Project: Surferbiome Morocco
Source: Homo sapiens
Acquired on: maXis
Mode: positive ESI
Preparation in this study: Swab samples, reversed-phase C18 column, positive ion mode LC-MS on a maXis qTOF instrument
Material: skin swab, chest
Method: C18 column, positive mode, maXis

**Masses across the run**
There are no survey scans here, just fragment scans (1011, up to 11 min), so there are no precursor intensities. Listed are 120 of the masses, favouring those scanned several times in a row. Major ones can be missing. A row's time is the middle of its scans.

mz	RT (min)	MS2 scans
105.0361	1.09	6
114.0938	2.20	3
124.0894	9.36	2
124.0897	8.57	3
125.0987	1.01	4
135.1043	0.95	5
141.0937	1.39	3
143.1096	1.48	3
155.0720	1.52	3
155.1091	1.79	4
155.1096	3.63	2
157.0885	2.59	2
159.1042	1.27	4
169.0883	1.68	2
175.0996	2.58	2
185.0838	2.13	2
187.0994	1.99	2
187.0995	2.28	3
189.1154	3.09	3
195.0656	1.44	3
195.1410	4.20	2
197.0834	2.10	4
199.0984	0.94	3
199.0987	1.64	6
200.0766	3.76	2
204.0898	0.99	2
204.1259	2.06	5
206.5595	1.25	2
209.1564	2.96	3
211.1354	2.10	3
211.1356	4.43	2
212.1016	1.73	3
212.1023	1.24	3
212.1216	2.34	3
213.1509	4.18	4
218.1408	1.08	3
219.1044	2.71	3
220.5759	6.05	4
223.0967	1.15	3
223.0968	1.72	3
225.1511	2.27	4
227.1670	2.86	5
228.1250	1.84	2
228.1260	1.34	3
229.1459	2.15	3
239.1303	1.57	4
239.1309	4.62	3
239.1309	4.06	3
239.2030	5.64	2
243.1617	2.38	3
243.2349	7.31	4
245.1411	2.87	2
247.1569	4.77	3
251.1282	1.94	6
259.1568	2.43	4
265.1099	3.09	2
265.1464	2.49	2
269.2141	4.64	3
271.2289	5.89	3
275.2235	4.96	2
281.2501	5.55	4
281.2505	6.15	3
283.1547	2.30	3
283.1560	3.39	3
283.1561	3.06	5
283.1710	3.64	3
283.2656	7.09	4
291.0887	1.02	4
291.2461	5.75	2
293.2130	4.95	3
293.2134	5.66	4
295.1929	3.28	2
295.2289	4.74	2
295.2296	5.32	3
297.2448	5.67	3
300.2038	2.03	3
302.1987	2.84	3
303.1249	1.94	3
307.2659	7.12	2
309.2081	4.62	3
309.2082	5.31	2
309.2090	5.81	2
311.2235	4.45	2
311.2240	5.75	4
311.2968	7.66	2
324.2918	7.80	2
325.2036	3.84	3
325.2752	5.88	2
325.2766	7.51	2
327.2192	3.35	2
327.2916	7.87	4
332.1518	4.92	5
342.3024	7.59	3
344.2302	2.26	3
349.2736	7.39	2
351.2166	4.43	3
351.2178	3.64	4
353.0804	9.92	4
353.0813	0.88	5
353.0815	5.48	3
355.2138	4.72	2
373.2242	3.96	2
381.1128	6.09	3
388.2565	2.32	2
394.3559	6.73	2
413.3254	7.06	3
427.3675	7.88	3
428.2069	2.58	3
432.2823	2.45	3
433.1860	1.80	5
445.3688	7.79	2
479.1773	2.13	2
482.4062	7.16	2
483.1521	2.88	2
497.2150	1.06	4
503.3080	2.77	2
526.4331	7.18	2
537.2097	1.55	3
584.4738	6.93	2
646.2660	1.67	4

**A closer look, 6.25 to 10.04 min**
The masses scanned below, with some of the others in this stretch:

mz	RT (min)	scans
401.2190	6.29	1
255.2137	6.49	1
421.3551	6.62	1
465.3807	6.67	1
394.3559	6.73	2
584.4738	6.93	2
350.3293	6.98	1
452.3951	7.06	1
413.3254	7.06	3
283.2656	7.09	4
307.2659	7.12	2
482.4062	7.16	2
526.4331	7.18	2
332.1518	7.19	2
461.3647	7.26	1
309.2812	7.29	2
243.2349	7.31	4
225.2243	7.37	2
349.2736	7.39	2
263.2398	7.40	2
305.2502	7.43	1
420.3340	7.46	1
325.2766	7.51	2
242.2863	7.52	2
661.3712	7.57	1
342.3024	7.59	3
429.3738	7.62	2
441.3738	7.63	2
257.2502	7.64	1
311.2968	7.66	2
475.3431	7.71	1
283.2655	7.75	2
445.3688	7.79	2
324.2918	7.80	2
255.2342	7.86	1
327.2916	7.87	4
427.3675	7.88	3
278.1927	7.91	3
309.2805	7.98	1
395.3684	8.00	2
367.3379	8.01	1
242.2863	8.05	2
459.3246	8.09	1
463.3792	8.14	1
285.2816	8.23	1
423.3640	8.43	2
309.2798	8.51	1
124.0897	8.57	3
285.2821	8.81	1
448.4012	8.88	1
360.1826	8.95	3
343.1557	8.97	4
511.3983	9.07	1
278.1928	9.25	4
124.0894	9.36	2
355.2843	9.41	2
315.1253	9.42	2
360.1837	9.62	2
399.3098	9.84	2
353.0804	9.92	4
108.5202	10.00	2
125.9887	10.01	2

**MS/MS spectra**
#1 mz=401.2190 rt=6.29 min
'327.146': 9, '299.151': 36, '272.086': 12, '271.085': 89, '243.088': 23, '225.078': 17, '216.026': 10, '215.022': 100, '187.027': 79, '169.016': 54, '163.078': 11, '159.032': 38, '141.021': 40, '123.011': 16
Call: Likely formula C20H32O8 ([M+H]+, ion C20H33O8+). Likely class: Carboxylic acids and derivatives.
Peak formulas, by exact mass:
- 141.021 C6H5O4+
- 159.032 C6H7O5+
- 163.078 C10H11O2+
- 169.016 C7H5O5+
- 187.027 C7H7O6+
- 215.022 C8H7O7+
- 225.078 C11H13O5+
- 243.088 C11H15O6+
- 271.085 C12H15O7+
- 299.151 C15H23O6+
- 327.146 C16H23O7+ (loss of C4H10O)

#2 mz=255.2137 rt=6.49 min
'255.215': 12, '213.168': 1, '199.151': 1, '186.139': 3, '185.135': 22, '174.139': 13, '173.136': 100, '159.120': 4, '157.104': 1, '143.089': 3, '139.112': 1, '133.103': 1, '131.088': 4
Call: Composition C19H27+; not identified further.
Peak formulas, by exact mass:
- 131.088 C10H11+
- 173.136 C13H17+ (loss of C6H10)
- 185.135 C14H17+ (loss of C5H10)
- 255.215 precursor

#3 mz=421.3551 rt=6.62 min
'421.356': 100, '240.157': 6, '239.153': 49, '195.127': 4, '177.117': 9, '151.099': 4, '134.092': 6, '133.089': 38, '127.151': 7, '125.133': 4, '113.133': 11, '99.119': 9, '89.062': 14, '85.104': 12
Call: Composition C23H49O6+; not identified further. Likely class: Organooxygen compounds. Possibly formed in the source.
Peak formulas, by exact mass:
- 99.119 C7H15+
- 113.133 C8H17+
- 125.133 C9H17+
- 127.151 C9H19+
- 151.099 C6H15O4+
- 239.153 C10H23O6+
- 421.356 precursor

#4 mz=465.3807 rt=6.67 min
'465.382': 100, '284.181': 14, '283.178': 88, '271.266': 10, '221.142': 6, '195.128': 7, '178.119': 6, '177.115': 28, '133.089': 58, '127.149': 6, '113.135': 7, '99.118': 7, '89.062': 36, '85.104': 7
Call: Likely formula C25H52O7 ([M+H]+, ion C25H53O7+).
Candidates for C25H52O7 [M+H]+, with the chance of each:
- CCCCCCCCCCCCCOCCOCCOCCOCCOCCOCCO, p=34%
- CC(C)CCCCCCCCCCOCCOCCOCCOCCOCCOCCO, p=13%
- not listed, p=53%
Peak formulas, by exact mass:
- 99.118 C7H15+
- 113.135 C8H17+
- 127.149 C9H19+
- 177.115 C8H17O4+
- 221.142 C10H21O5+
- 271.266 C17H35O2+
- 283.178 C12H27O7+
- 465.382 precursor

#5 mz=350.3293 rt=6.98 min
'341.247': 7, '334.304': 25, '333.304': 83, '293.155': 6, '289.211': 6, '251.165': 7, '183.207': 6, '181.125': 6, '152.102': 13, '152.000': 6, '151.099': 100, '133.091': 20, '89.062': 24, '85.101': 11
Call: Likely formula C19H40O4 ([M+NH4]+, ion C19H44NO4+). Likely class: Organooxygen compounds.
Candidates for C19H40O4 [M+NH4]+, with the chance of each:
- 2-[2-(2-tridecoxyethoxy)ethoxy]ethanol, CCCCCCCCCCCCCOCCOCCOCCO, p=50%
- 2-[2-[2-(11-methyldodecoxy)ethoxy]ethoxy]ethanol, CC(C)CCCCCCCCCCOCCOCCOCCO, p=8%
- not listed, p=42%
Peak formulas, by exact mass:
- 85.101 C6H13+
- 151.099 C6H15O4+
- 333.304 C19H41O4+ (loss of NH3)

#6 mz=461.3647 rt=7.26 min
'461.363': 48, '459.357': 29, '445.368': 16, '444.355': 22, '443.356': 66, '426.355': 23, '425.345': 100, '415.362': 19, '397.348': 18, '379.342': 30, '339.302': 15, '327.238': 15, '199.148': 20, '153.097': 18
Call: Composition C29H49O4+; not identified further.
Peak formulas, by exact mass:
- 199.148 C15H19+
- 379.342 C28H43+
- 397.348 C28H45O+ (loss of CH2O2 + H2O)
- 415.362 C28H47O2+ (loss of CH2O2)
- 425.345 C29H45O2+ (loss of 2 H2O)
- 443.356 C29H47O3+ (loss of H2O)

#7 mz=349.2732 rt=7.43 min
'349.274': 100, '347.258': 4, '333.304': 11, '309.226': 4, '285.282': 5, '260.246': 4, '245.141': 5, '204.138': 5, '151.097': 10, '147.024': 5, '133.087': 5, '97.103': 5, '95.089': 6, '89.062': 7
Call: Low-mass fragments fit 97.103 C7H13+, 89.062 C4H9O2+.

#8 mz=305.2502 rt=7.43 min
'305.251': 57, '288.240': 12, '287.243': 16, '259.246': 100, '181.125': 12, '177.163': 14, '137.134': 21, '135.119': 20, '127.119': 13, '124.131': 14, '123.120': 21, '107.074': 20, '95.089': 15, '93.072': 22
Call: Composition C20H33O2+; not identified further.
Peak formulas, by exact mass:
- 93.072 C7H9+
- 135.119 C10H15+
- 137.134 C10H17+
- 181.125 C11H17O2+
- 259.246 C19H31+ (loss of CH2O2)
- 305.251 precursor

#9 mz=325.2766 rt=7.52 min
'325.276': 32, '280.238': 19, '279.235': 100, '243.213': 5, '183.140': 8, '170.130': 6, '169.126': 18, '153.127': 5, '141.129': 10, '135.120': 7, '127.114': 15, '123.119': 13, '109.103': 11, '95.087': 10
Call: Composition C20H37O3+; not identified further.
Peak formulas, by exact mass:
- 95.087 C7H11+
- 109.103 C8H13+
- 123.119 C9H15+
- 127.114 C8H15O+
- 135.120 C10H15+
- 141.129 C9H17O+
- 183.140 C11H19O2+
- 243.213 C18H27+
- 279.235 C18H31O2+ (loss of C2H6O)
- 325.276 precursor

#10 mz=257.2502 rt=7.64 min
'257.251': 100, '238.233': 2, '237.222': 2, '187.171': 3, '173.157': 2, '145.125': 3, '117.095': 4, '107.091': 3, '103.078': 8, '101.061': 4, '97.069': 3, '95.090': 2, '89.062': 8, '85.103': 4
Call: Composition C16H33O2+; not identified further.
Candidates for C16H32O2 [M+H]+, with the chance of each:
- Methyl pentadecanoate, CCCCCCCCCCCCCCC(=O)OC, p=31%
- Palmitic acid, CCCCCCCCCCCCCCCC(=O)O, p=4%
- Ethyl myristate, CCCCCCCCCCCCCC(=O)OCC, p=4%
- not listed, p=61%
Peak formulas, by exact mass:
- 85.103 C6H13+
- 101.061 C5H9O2+
- 103.078 C5H11O2+
- 145.125 C8H17O2+
- 187.171 C11H23O2+ (loss of C5H10)
- 257.251 precursor

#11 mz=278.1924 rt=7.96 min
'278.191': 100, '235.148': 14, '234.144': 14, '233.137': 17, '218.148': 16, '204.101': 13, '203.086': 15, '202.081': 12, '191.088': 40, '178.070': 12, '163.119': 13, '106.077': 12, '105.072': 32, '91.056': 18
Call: Composition C20H24N+; not identified further. Likely class: Dibenzocycloheptenes.
Peak formulas, by exact mass:
- 91.056 C7H7+
- 105.072 C8H9+
- 191.088 C15H11+ (loss of C5H13N)
- 235.148 C18H19+ (loss of C2H5N)
- 278.191 precursor

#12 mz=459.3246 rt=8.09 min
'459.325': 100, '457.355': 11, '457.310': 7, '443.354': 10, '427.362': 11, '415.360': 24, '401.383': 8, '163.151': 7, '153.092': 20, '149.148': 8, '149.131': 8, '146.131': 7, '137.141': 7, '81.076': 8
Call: Low-mass fragments fit 146.131 C6H16N3O+.

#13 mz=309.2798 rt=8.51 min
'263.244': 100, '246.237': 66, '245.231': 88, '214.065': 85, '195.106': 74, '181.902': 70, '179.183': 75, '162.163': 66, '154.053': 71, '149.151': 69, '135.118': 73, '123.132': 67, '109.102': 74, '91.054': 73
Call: Ion formula probably C20H37O2+. Much of the strong signal is not assigned to this ion.

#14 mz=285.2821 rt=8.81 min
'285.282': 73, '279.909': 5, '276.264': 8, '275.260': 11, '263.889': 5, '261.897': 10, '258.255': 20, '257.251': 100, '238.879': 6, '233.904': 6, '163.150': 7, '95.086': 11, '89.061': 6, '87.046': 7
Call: Tentatively ethyl hexadecanoate, CCCCCCCCCCCCCCCC(=O)OCC or a related isomer (C18H36O2, [M+H]+). Likely class: Fatty Acyls.
Peak formulas, by exact mass:
- 87.046 C4H7O2+
- 95.086 C7H11+
- 257.251 C16H33O2+ (loss of C2H4)
- 285.282 precursor

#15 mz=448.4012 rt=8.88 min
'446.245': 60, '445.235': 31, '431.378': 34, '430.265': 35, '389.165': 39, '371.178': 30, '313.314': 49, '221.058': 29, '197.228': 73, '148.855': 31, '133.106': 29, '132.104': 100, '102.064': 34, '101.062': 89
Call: Mass differences fit NH3 to 431.378. Tentative formulas, best first: C25H54NO5+, score 0.43.

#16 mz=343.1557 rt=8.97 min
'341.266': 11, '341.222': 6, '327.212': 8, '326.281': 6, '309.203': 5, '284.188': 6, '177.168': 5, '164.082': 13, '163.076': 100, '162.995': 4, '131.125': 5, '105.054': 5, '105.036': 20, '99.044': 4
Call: [M+H]+ of C20H22O5; best candidate, uncertain: Di(propylene glycol) dibenzoate, CC(COCC(C)OC(=O)c1ccccc1)OC(=O)c1ccccc1. This scan alone may not settle the call.
Candidates for C20H22O5 [M+H]+, with the chance of each:
- Di(propylene glycol) dibenzoate, CC(COCC(C)OC(=O)c1ccccc1)OC(=O)c1ccccc1, p=50%
- 2-(2-benzoyloxypropoxy)propyl benzoate, CC(COC(=O)c1ccccc1)OCC(C)OC(=O)c1ccccc1, p=5%
- 3-(3-benzoyloxypropoxy)propyl benzoate, O=C(OCCCOCCCOC(=O)c1ccccc1)c1ccccc1, p=5%
- not listed, p=40%
Peak formulas, by exact mass:
- 99.044 C5H7O2+
- 163.076 C10H11O2+

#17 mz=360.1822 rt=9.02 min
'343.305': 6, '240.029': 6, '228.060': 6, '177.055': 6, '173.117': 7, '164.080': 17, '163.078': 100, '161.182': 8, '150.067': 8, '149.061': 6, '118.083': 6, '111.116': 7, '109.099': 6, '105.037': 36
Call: Ion formula probably C20H26NO5+.
Peak formulas, by exact mass:
- 111.116 C8H15+
- 149.061 C9H9O2+
- 163.078 C10H11O2+
- 173.117 C9H17O3+
- 177.055 C10H9O3+

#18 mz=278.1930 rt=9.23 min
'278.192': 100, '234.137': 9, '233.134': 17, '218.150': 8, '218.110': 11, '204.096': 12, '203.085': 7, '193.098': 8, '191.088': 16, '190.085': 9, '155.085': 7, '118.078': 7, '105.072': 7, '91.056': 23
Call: Composition C20H24N+; not identified further.

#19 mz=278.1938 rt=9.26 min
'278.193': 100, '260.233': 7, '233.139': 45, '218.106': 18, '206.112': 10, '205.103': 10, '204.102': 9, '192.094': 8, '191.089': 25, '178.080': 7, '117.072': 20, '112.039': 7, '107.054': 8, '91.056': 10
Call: Composition C20H24N+; not identified further.

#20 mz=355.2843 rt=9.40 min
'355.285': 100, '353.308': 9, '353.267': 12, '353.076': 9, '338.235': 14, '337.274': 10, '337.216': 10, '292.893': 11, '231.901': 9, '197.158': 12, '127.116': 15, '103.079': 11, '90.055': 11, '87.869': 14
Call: Mass differences fit H2O to 337.274. Low-mass fragments fit 90.055 C3H8NO2+.

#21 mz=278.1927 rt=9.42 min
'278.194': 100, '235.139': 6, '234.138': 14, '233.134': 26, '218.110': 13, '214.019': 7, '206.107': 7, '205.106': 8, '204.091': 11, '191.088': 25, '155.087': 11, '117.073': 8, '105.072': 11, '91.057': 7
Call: Composition C20H24N+; not identified further.

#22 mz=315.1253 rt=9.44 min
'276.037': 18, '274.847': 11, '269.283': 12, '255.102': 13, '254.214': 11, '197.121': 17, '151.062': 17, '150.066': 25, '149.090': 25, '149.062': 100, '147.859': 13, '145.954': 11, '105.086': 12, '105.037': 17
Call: Ion formula probably C18H19O5+. This scan alone may not settle the call. Much of the strong signal is not assigned to this ion.

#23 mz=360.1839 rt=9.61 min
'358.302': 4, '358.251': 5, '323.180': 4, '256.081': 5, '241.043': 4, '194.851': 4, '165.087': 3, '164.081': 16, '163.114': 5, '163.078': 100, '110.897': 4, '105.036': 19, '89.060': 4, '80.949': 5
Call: Composition C20H26NO5+; not identified further. This scan alone may not settle the call.
Peak formulas, by exact mass:
- 105.036 C7H5O+
- 163.078 C10H11O2+
- 163.114 C11H15O+

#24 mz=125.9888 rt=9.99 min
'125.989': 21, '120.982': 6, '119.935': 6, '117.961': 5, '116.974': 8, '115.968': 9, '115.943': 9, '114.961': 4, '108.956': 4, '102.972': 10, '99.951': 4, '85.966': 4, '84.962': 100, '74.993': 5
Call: Reads as inorganic or metal-containing ion. This scan alone may not settle the call.

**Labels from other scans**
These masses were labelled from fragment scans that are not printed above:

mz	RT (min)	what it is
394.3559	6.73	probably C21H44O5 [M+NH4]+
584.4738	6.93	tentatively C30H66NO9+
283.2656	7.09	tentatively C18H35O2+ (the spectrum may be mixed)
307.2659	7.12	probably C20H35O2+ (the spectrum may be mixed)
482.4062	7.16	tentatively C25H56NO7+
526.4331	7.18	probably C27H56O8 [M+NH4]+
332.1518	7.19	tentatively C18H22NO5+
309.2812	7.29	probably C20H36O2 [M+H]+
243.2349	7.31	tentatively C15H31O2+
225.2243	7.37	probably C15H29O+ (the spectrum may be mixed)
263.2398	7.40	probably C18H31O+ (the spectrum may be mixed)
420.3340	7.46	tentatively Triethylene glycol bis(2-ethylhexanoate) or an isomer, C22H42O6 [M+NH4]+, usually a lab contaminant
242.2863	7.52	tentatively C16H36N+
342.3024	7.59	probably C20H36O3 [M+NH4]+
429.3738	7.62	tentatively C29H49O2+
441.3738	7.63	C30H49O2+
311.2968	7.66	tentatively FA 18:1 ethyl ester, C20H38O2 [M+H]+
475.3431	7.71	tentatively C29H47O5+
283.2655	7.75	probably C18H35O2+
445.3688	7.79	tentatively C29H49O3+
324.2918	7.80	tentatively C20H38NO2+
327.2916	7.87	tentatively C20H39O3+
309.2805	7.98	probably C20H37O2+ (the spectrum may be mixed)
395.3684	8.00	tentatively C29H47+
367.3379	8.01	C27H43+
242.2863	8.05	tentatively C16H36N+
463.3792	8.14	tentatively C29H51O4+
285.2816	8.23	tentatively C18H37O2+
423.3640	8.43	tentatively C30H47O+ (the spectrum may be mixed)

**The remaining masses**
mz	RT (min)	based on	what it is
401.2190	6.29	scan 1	probably C20H32O8 [M+H]+
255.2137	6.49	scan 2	C19H27+
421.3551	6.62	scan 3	C23H49O6+
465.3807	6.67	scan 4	probably C25H52O7 [M+H]+
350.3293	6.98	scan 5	probably C19H40O4 [M+NH4]+
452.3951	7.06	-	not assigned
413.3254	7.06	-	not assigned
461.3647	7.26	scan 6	C29H49O4+
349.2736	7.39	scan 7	not assigned
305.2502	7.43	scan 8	C20H33O2+
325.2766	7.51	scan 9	C20H37O3+
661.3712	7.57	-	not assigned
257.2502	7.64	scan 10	C16H33O2+
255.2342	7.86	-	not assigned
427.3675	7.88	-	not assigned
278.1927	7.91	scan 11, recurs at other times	C20H24N+ (perhaps background, or a peak's tail)
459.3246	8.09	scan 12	not assigned
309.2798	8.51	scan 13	tentatively C20H37O2+ (the spectrum may be mixed)
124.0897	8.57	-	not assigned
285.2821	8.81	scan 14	tentatively ethyl hexadecanoate or an isomer, C18H36O2 [M+H]+
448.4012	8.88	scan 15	not assigned
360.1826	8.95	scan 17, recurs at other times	tentatively C20H26NO5+ (perhaps background, or a peak's tail)
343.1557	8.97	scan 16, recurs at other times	tentatively Di(propylene glycol) dibenzoate, C20H22O5 [M+H]+, usually a lab contaminant (perhaps background, or a peak's tail)
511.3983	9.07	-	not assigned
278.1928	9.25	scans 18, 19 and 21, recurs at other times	probably C20H24N+ (perhaps background, or a peak's tail)
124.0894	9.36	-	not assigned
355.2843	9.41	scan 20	not assigned
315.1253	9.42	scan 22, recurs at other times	tentatively C18H19O5+ (the spectrum may be mixed) (perhaps background, or a peak's tail)
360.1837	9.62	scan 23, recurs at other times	probably C20H26NO5+ (perhaps background, or a peak's tail)
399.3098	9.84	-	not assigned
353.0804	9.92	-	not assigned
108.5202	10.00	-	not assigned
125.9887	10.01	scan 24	probably an inorganic or metal-containing ion